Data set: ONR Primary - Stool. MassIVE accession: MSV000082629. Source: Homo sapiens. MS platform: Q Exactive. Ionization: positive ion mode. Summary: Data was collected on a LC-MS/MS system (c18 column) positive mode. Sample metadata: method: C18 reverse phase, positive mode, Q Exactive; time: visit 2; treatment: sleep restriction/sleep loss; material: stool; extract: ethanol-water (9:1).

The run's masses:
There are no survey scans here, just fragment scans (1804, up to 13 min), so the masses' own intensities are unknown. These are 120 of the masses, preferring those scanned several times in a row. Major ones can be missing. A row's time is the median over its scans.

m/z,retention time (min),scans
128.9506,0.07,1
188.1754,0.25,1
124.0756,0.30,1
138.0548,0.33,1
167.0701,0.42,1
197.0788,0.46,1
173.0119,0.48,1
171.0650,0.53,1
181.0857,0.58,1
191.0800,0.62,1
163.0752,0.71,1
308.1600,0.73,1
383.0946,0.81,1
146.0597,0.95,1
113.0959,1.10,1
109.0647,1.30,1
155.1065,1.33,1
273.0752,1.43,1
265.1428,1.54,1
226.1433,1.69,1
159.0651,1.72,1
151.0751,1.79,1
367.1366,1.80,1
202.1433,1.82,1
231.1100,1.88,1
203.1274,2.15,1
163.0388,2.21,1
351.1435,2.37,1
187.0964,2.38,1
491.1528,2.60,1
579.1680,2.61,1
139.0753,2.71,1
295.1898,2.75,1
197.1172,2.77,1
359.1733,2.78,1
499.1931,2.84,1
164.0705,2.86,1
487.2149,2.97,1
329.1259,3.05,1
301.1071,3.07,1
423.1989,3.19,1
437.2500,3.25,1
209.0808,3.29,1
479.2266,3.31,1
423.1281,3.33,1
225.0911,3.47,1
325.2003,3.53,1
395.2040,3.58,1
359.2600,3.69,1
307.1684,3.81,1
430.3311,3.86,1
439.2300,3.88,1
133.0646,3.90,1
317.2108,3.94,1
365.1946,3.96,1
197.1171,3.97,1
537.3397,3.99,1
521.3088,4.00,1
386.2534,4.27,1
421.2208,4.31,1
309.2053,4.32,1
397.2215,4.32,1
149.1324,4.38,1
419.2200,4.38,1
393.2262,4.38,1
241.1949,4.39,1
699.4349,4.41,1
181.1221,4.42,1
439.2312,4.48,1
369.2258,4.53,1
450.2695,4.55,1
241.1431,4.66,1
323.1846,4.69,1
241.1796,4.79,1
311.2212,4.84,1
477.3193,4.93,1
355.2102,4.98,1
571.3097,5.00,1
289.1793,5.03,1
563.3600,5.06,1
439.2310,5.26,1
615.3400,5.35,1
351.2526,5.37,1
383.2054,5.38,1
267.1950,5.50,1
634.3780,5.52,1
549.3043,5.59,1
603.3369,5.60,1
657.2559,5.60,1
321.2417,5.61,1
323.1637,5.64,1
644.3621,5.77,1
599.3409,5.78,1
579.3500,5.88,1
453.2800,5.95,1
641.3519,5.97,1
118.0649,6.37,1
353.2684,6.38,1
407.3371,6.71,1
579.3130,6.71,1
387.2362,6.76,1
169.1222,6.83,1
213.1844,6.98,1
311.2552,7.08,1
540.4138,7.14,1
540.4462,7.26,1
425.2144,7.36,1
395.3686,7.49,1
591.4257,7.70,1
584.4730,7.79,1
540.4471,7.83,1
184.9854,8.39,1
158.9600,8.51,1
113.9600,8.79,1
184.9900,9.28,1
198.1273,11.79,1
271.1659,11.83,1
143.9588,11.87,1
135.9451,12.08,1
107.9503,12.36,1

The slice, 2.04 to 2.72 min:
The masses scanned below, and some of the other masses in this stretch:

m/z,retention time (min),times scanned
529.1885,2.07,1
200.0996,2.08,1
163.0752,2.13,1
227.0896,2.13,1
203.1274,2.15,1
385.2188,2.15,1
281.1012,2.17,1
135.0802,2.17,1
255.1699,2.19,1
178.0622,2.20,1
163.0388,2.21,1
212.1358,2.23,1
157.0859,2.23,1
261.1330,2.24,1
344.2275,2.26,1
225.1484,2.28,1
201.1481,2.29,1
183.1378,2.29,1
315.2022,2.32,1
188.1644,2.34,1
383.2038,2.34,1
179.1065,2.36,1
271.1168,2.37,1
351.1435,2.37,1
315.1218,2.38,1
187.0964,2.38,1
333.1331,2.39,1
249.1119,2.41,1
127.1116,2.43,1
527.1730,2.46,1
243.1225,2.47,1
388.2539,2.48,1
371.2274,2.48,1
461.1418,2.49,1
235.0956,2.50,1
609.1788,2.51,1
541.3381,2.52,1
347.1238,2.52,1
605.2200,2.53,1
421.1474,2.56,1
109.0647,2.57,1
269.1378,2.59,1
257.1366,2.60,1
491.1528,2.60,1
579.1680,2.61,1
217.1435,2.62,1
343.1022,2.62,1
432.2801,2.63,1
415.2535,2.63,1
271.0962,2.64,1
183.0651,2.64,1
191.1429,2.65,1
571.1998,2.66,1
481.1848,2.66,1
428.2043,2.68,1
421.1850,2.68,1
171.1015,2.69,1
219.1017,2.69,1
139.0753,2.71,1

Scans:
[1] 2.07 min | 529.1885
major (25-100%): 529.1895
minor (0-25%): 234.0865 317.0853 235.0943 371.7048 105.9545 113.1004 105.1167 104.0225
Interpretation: Ion C22H34NaO13+, likely [M+Na]+ of C22H34O13; structure open.

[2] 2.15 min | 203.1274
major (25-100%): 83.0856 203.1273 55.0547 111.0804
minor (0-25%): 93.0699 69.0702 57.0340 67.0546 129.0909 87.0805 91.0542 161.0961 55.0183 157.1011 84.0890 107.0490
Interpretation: Ion formula C10H19O4+; adduct and structure open.
Chance of each structure:
  O=C(CCCCCCO)OCC(O)CO as [M+H-H2O]+ (in silico) 11%
  2,3-dihydroxypropyl hept-4-enoate, CCC=CCCC(=O)OCC(O)CO as [M+H]+ 4%
  something else 85%
Fragment ions:
  203.1273 C10H19O4+ (precursor)
  129.0909 C7H13O2+ (C3H6O2 lost)
  111.0804 C7H11O+ (C3H8O3 lost)
  93.0699 C7H9+
  87.0805 C5H11O+
  83.0856 C6H11+
  69.0702 C5H9+
  67.0546 C5H7+
  57.0340 C3H5O+
  55.0547 C4H7+

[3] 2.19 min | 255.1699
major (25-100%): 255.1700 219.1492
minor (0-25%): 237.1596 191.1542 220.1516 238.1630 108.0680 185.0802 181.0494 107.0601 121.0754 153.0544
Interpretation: Ion C13H23N2O3+, likely [M+H]+ of C13H22N2O3; structure open.
Chance of each structure for C13H22N2O3 [M+H]+:
  O=C(O)CCCCCCCCC(O)c1cnc[nH]1 (in silico) 11%
  something else 89%
Fragment ions:
  255.1700 C13H23N2O3+ (precursor)
  237.1596 C13H21N2O2+ (H2O lost)
  219.1492 C13H19N2O+ (2 H2O lost)
  191.1542 C12H19N2+ (CH2O2 + H2O lost)
  107.0601 C6H7N2+

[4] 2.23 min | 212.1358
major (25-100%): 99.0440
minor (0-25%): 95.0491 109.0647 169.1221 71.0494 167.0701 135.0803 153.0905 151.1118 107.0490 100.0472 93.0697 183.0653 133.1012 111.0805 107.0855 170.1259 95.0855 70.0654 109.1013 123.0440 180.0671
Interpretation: Ion formula C12H19O3+; adduct and structure open. The selected precursor is its M+1 isotope peak.

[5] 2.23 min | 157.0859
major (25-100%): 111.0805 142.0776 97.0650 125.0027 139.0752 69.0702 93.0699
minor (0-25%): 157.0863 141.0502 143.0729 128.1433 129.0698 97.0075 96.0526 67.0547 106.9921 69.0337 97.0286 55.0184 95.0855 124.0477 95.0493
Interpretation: Ion formula C8H13O3+; adduct and structure open.
Fragment ions:
  157.0863 C8H13O3+ (precursor)
  139.0752 C8H11O2+ (H2O lost)
  111.0805 C7H11O+ (CH2O2 lost)
  97.0650 C6H9O+ (C2H4O2 lost)
  97.0286 C5H5O2+ (C3H8O lost)
  95.0855 C7H11+ (CH2O3 lost)
  95.0493 C6H7O+ (C2H6O2 lost)
  93.0699 C7H9+ (CH2O2 + H2O lost)
  69.0702 C5H9+ (C3H4O3 lost)
  69.0337 C4H5O+ (C4H8O2 lost)
  67.0547 C5H7+ (C3H6O3 lost)
  55.0184 C3H3O+

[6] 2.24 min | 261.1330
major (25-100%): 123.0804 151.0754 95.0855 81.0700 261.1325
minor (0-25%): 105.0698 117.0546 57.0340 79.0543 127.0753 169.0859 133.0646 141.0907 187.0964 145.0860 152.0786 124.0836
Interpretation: Ion formula C12H21O6+; adduct and structure open.
Fragment ions:
  261.1325 C12H21O6+ (precursor)
  187.0964 C9H15O4+ (C3H6O2 lost)
  169.0859 C9H13O3+ (C3H8O3 lost)
  151.0754 C9H11O2+
  145.0860 C7H13O3+
  141.0907 C8H13O2+
  133.0646 C9H9O+
  127.0753 C7H11O2+
  117.0546 C5H9O3+
  105.0698 C8H9+
  95.0855 C7H11+
  81.0700 C6H9+
  79.0543 C6H7+
  57.0340 C3H5O+

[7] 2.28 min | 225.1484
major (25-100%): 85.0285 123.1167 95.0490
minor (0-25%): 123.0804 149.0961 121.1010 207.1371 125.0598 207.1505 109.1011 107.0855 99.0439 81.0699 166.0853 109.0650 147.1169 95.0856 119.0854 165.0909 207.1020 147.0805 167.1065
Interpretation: Ion formula C13H21O3+; adduct and structure open.
Fragment ions:
  207.1371 C13H19O2+ (H2O lost)
  167.1065 C10H15O2+ (C3H6O lost)
  165.0909 C10H13O2+ (C3H8O lost)
  149.0961 C10H13O+ (C3H8O2 lost)
  147.1169 C11H15+ (C2H6O3 lost)
  147.0805 C10H11O+
  125.0598 C7H9O2+
  123.1167 C9H15+
  119.0854 C9H11+
  109.1011 C8H13+
  109.0650 C7H9O+
  107.0855 C8H11+
  99.0439 C5H7O2+
  95.0856 C7H11+
  95.0490 C6H7O+
  85.0285 C4H5O2+
  81.0699 C6H9+

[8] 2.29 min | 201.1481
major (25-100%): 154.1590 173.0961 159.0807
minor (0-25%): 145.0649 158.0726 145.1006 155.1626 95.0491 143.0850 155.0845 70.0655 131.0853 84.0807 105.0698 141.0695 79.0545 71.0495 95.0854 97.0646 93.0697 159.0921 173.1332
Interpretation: Tentative composition C11H21O3+. Some main peaks are unassigned, so the spectrum may be mixed.

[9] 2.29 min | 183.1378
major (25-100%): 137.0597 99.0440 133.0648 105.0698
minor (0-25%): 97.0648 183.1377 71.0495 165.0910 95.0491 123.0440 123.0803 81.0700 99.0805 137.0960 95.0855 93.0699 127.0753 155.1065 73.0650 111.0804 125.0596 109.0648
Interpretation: Ion C11H19O2+, likely [M+H]+ of C11H18O2; structure open.
Fragment ions:
  183.1377 C11H19O2+ (precursor)
  155.1065 C9H15O2+ (C2H4 lost)
  137.0960 C9H13O+ (C2H6O lost)
  127.0753 C7H11O2+ (C4H8 lost)
  125.0596 C7H9O2+ (C4H10 lost)
  111.0804 C7H11O+ (C4H8O lost)
  109.0648 C7H9O+ (C4H10O lost)
  105.0698 C8H9+
  99.0805 C6H11O+ (C5H8O lost)
  99.0440 C5H7O2+ (C6H12 lost)
  97.0648 C6H9O+ (C5H10O lost)
  95.0855 C7H11+ (C4H8O2 lost)
  95.0491 C6H7O+ (C5H12O lost)
  93.0699 C7H9+ (C4H10O2 lost)
  81.0700 C6H9+
  73.0650 C4H9O+
  71.0495 C4H7O+

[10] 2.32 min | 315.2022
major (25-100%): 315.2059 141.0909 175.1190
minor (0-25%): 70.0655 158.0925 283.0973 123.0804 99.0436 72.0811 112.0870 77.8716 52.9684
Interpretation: Tentative formulas, best first: C14H27N4O4+, score 0.77. If right, neutral C14H26N4O4, [M+H]+. If C14H27N4O4+: assigned ions: 175.1190 C6H15N4O2+, 158.0925 C6H12N3O2+, 141.0909 C8H13O2+, 112.0870 C5H10N3+, 99.0436 C5H7O2+, 72.0811 C4H10N+, 70.0655 C4H8N+. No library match.

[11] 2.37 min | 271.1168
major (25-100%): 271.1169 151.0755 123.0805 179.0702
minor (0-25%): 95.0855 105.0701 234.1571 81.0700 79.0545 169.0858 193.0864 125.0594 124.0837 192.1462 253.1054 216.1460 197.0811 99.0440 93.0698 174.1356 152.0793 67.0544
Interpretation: Formula C13H18O6 ([M+H]+), rings plus double bonds: 5. No structure assigned.
Fragment ions:
  271.1169 C13H19O6+ (precursor)
  197.0811 C10H13O4+ (C3H6O2 lost)
  193.0864 C11H13O3+ (C2H6O3 lost)
  179.0702 C10H11O3+ (C3H8O3 lost)
  169.0858 C9H13O3+
  151.0755 C9H11O2+
  125.0594 C7H9O2+
  105.0701 C8H9+
  95.0855 C7H11+
  81.0700 C6H9+
  79.0545 C6H7+

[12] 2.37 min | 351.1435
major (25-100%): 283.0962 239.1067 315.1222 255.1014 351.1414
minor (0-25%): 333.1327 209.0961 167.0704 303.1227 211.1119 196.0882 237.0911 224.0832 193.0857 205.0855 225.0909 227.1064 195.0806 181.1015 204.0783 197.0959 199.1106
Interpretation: Ion formula C18H23O7+; adduct and structure open. Another ion of the same compound would help confirm this.
Fragment ions:
  351.1414 C18H23O7+ (precursor)
  333.1327 C18H21O6+ (H2O lost)
  315.1222 C18H19O5+ (2 H2O lost)
  303.1227 C17H19O5+ (CH4O2 lost)
  283.0962 C17H15O4+
  255.1014 C16H15O3+
  239.1067 C16H15O2+
  237.0911 C16H13O2+
  227.1064 C15H15O2+
  225.0909 C15H13O2+
  224.0832 C15H12O2+•
  211.1119 C15H15O+
  209.0961 C15H13O+
  205.0855 C12H13O3+
  197.0959 C14H13O+
  196.0882 C14H12O+•
  193.0857 C11H13O3+
  181.1015 C14H13+
  167.0704 C9H11O3+

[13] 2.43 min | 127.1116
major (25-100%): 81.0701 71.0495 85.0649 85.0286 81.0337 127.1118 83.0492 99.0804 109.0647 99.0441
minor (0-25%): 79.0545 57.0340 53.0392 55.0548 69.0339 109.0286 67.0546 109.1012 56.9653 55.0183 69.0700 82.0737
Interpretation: Ion C8H15O+, likely [M+H]+ of C8H14O; structure open.
Chance of each structure for C8H14O [M+H]+:
  Oct-1-en-3-one, C=CC(=O)CCCCC 27%
  3-ethenylhex-1-en-3-ol, C=CC(O)(C=C)CCC 5%
  octa-1,5-dien-4-ol, C=CCC(O)C=CCC 4%
  4-methylhepta-1,6-dien-4-ol, C=CCC(C)(O)CC=C 4%
  something else 60%
Fragment ions:
  127.1118 C8H15O+ (precursor)
  109.1012 C8H13+ (H2O lost)
  99.0804 C6H11O+ (C2H4 lost)
  85.0649 C5H9O+ (C3H6 lost)
  83.0492 C5H7O+ (C3H8 lost)
  81.0701 C6H9+ (C2H6O lost)
  79.0545 C6H7+
  71.0495 C4H7O+ (C4H8 lost)
  69.0700 C5H9+ (C3H6O lost)
  69.0339 C4H5O+ (C4H10 lost)
  67.0546 C5H7+ (C3H8O lost)
  57.0340 C3H5O+ (C5H10 lost)
  55.0548 C4H7+ (C4H8O lost)
  55.0183 C3H3O+ (C5H12 lost)
  53.0392 C4H5+ (C4H10O lost)

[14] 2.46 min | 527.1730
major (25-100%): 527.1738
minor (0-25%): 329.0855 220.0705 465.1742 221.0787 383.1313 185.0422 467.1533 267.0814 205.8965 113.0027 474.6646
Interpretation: Ion C22H32NaO13+, likely [M+Na]+ of C22H32O13; structure open.
Chance of each structure for C22H32O13 [M+Na]+:
  COc1cc(CCO)cc(OC)c1OC1OC(COC(=O)CC(C)(O)CC(=O)O)C(O)C(O)C1O (in silico) 10%
  COc1cc(CC(O)CO)ccc1OC1OC(COC(=O)CC(C)(O)CC(=O)O)C(O)C(O)C1O (in silico) 4%
  something else 86%
Fragment ions:
  527.1738 C22H32NaO13+ (precursor)
  467.1533 C20H28NaO11+ (C2H4O2 lost)
  465.1742 C21H30NaO10+ (CH2O3 lost)
  383.1313 C16H24NaO9+
  267.0814 C20H11O+
  221.0787 C10H14NaO4+
  220.0705 C10H13NaO4+•
  185.0422 C6H10NaO5+

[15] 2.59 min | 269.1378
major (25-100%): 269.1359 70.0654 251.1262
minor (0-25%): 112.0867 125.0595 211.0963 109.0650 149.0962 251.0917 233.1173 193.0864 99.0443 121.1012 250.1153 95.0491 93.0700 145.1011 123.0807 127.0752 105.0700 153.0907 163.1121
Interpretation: Mass differences fit 2 H2O to 233.1173. Small ions: 163.1121 C11H15O+, 149.0962 C10H13O+, 145.1011 C11H13+, 127.0752 C7H11O2+, 125.0595 C7H9O2+, 112.0867 C5H10N3+, 109.0650 C7H9O+, 105.0700 C8H9+, 99.0443 C5H7O2+, 95.0491 C6H7O+, 93.0700 C7H9+, 70.0654 C4H8N+. No formula scored well. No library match.

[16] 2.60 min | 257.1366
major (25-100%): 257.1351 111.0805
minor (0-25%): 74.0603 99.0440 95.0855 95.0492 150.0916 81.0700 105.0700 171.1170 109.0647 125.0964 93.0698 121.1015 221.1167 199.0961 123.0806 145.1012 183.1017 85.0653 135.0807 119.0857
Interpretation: Mass differences fit 2 H2O to 221.1167. Small ions: 171.1170 C13H15+, 150.0916 C9H12NO+, 145.1012 C11H13+, 119.0857 C9H11+, 111.0805 C7H11O+, 109.0647 C7H9O+, 105.0700 C8H9+, 99.0440 C5H7O2+, 95.0855 C7H11+, 95.0492 C6H7O+, 93.0698 C7H9+, 85.0653 C5H9O+, 81.0700 C6H9+, 74.0603 C3H8NO+. No formula scored well. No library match.

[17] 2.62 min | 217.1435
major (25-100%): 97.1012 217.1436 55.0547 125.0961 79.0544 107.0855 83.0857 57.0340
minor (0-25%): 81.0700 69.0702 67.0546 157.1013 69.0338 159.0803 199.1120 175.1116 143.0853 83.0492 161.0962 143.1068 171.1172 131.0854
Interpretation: Tentatively the lipid MG 8:0;O (C11H22O5, [M+H-H2O]+).
Fragment ions:
  217.1436 C11H21O4+ (precursor)
  143.1068 C8H15O2+ (C3H6O2 lost)
  131.0854 C10H11+
  107.0855 C8H11+
  97.1012 C7H13+
  83.0857 C6H11+
  83.0492 C5H7O+
  81.0700 C6H9+
  79.0544 C6H7+
  69.0702 C5H9+
  69.0338 C4H5O+
  67.0546 C5H7+
  57.0340 C3H5O+
  55.0547 C4H7+

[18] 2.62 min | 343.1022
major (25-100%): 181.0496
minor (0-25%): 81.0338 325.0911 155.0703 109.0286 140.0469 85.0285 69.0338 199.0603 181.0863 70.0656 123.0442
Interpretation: [M+H-H2O]+ of C15H20O10; a weak lead is COc1cc(C(=O)OCC2OC(O)C(O)C(O)C2O)cc(OC)c1O or something close to it.
Fragment ions:
  325.0911 C15H17O8+ (H2O lost)
  199.0603 C9H11O5+
  181.0496 C9H9O4+
  155.0703 C8H11O3+
  109.0286 C6H5O2+
  85.0285 C4H5O2+
  81.0338 C5H5O+
  69.0338 C4H5O+

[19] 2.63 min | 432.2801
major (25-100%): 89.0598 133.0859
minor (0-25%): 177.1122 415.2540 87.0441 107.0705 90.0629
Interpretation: [M+NH4]+ of C18H38O10, probably Nonaethylene glycol, OCCOCCOCCOCCOCCOCCOCCOCCOCCO.
Chance of each structure for C18H38O10 [M+NH4]+:
  Nonaethylene glycol, OCCOCCOCCOCCOCCOCCOCCOCCOCCO 88%
  something else 12%
Fragment ions:
  415.2540 C18H39O10+ (NH3 lost)
  177.1122 C8H17O4+
  133.0859 C6H13O3+
  89.0598 C4H9O2+
  87.0441 C4H7O2+

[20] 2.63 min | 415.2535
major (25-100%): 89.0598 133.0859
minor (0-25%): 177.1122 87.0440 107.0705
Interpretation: Appears at about the same time as scan 19, and together they fit one molecule, C18H38O10, as [M+NH4]+ there and [M+H]+ here. [M+H]+ of C18H38O10: Nonaethylene glycol, OCCOCCOCCOCCOCCOCCOCCOCCOCCO. Class: Organooxygen compounds.
Chance of each structure for C18H38O10 [M+H]+:
  Nonaethylene glycol, OCCOCCOCCOCCOCCOCCOCCOCCOCCO 92%
  something else 8%
Fragment ions:
  177.1122 C8H17O4+
  133.0859 C6H13O3+
  89.0598 C4H9O2+
  87.0440 C4H7O2+

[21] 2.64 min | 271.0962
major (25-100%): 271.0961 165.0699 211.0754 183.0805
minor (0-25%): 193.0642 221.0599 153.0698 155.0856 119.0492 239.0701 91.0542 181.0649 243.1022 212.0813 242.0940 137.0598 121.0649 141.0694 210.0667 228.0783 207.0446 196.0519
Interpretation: [M+H]+ of C16H14O4; a weak lead is COc1cc(C=Cc2ccc(O)c(C=O)c2)ccc1O or something close to it. Class: Stilbenes.
Chance of each structure for C16H14O4 [M+H]+:
  COc1cc(C=Cc2ccc(O)c(C=O)c2)ccc1O 12%
  COc1cc(C=Cc2ccc(O)cc2)cc(C=O)c1O (in silico) 5%
  something else 83%
Fragment ions:
  271.0961 C16H15O4+ (precursor)
  243.1022 C15H15O3+ (CO lost)
  242.0940 C15H14O3+•
  239.0701 C15H11O3+ (CH4O lost)
  221.0599 C15H9O2+
  211.0754 C14H11O2+ (C2H4O2 lost)
  193.0642 C14H9O+ (C2H6O3 lost)
  183.0805 C13H11O+ (C3H4O3 lost)
  181.0649 C13H9O+ (C3H6O3 lost)
  165.0699 C13H9+
  155.0856 C12H11+
  153.0698 C12H9+
  141.0694 C11H9+
  137.0598 C8H9O2+
  121.0649 C8H9O+
  119.0492 C8H7O+
  91.0542 C7H7+

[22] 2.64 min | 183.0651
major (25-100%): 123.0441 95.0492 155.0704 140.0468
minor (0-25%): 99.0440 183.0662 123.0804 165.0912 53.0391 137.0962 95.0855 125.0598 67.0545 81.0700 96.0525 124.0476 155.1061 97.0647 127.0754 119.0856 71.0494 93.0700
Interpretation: [M+H]+ of C9H10O4, probably Syringaldehyde, COc1cc(C=O)cc(OC)c1O. Class: Phenols.
Chance of each structure for C9H10O4 [M+H]+:
  Syringaldehyde, COc1cc(C=O)cc(OC)c1O 76%
  something else 24%
Fragment ions:
  183.0662 C9H11O4+ (precursor)
  155.0704 C8H11O3+ (CO lost)
  140.0468 C7H8O3+•
  125.0598 C7H9O2+ (C2H2O2 lost)
  123.0441 C7H7O2+ (C2H4O2 lost)
  99.0440 C5H7O2+ (C4H4O2 lost)
  95.0855 C7H11+ (C2O4 lost)
  95.0492 C6H7O+ (C3H4O3 lost)
  53.0391 C4H5+

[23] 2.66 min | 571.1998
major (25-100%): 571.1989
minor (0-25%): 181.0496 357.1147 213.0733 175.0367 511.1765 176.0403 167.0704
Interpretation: Ion C24H36NaO14+, likely [M+Na]+ of C24H36O14; structure open.
Fragment ions:
  571.1989 C24H36NaO14+ (precursor)
  357.1147 C14H22NaO9+
  213.0733 C8H14NaO5+
  181.0496 C9H9O4+
  175.0367 C8H8NaO3+
  167.0704 C9H11O3+

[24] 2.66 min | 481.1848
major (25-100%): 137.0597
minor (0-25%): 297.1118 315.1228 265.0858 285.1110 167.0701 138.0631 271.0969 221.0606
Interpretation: Tentative composition C27H29O8+.
Fragment ions:
  315.1228 C18H19O5+
  297.1118 C18H17O4+
  265.0858 C17H13O3+
  167.0701 C9H11O3+
  137.0597 C8H9O2+

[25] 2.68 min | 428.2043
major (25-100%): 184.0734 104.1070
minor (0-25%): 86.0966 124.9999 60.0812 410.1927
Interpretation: Likely the lipid LPC 9:1;O2 (C17H34NO9P, [M+H]+).
Fragment ions:
  410.1927 C17H33NO8P+ (H2O lost)
  184.0734 C5H15NO4P+
  124.9999 C2H6O4P+
  104.1070 C5H14NO+
  86.0966 C5H12N+
  60.0812 C3H10N+

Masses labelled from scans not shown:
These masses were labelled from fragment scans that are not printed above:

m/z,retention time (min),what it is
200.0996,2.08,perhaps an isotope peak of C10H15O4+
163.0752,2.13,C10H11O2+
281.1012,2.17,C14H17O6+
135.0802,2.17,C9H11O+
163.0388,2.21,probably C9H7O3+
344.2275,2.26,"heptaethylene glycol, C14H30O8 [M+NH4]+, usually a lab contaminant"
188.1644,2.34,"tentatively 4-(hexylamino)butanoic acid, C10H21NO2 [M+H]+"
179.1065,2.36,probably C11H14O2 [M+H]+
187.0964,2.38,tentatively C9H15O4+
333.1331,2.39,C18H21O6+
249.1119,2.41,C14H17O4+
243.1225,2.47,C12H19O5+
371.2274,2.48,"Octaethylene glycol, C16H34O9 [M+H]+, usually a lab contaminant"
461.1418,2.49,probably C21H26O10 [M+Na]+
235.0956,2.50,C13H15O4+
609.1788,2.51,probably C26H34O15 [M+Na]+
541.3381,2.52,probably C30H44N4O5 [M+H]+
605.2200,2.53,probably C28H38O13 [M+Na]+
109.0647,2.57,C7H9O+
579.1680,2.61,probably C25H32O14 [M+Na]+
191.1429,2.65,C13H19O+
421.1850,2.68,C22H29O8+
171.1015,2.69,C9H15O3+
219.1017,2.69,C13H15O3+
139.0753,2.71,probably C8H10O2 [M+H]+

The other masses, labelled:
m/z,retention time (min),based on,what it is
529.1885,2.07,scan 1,probably C22H34O13 [M+Na]+
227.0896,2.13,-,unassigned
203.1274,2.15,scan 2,C10H19O4+
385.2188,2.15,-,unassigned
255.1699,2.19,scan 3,probably C13H22N2O3 [M+H]+
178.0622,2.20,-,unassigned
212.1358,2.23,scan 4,perhaps an isotope peak of C12H19O3+
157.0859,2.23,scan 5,C8H13O3+
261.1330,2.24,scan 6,C12H21O6+
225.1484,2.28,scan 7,C13H21O3+
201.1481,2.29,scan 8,tentatively C11H21O3+ (the spectrum may be mixed)
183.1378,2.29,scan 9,probably C11H18O2 [M+H]+
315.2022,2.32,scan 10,unassigned
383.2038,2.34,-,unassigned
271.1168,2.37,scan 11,probably C13H18O6 [M+H]+
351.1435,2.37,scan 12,probably C18H23O7+
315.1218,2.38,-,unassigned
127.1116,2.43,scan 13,probably C8H14O [M+H]+
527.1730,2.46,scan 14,probably C22H32O13 [M+Na]+
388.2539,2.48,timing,"probably [M+NH4]+ of the molecule that gives 371.2274 (Octaethylene glycol), usually a lab contaminant"
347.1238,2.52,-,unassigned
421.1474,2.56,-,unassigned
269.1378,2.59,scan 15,unassigned
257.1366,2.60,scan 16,unassigned
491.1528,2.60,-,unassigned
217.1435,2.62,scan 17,"tentatively MG 8:0;O, C11H22O5 [M+H-H2O]+"
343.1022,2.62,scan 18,"tentatively COc1cc(C(=O)OCC2OC(O)C(O)C(O)C2O)cc(OC)c1O or an isomer, C15H20O10 [M+H-H2O]+"
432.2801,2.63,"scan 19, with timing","probably [M+NH4]+ of the molecule that gives 415.2535 (Nonaethylene glycol), usually a lab contaminant"
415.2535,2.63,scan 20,"Nonaethylene glycol, C18H38O10 [M+H]+, usually a lab contaminant"
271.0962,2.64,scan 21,"tentatively COc1cc(C=Cc2ccc(O)c(C=O)c2)ccc1O or an isomer, C16H14O4 [M+H]+"
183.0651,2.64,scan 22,"likely Syringaldehyde, C9H10O4 [M+H]+"
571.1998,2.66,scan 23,probably C24H36O14 [M+Na]+
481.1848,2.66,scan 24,tentatively C27H29O8+
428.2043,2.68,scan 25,"likely LPC 9:1;O2, C17H34NO9P [M+H]+"

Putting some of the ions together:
- At 2.48 min, 2 masses probably come from one molecule, Octaethylene glycol (C16H34O9), usually a lab contaminant: 371.2274 [M+H]+ and 388.2539 [M+NH4]+.
- At 2.63 min, 2 masses probably come from one molecule, Nonaethylene glycol (C18H38O10), usually a lab contaminant: 415.2535 [M+H]+ and 432.2801 [M+NH4]+.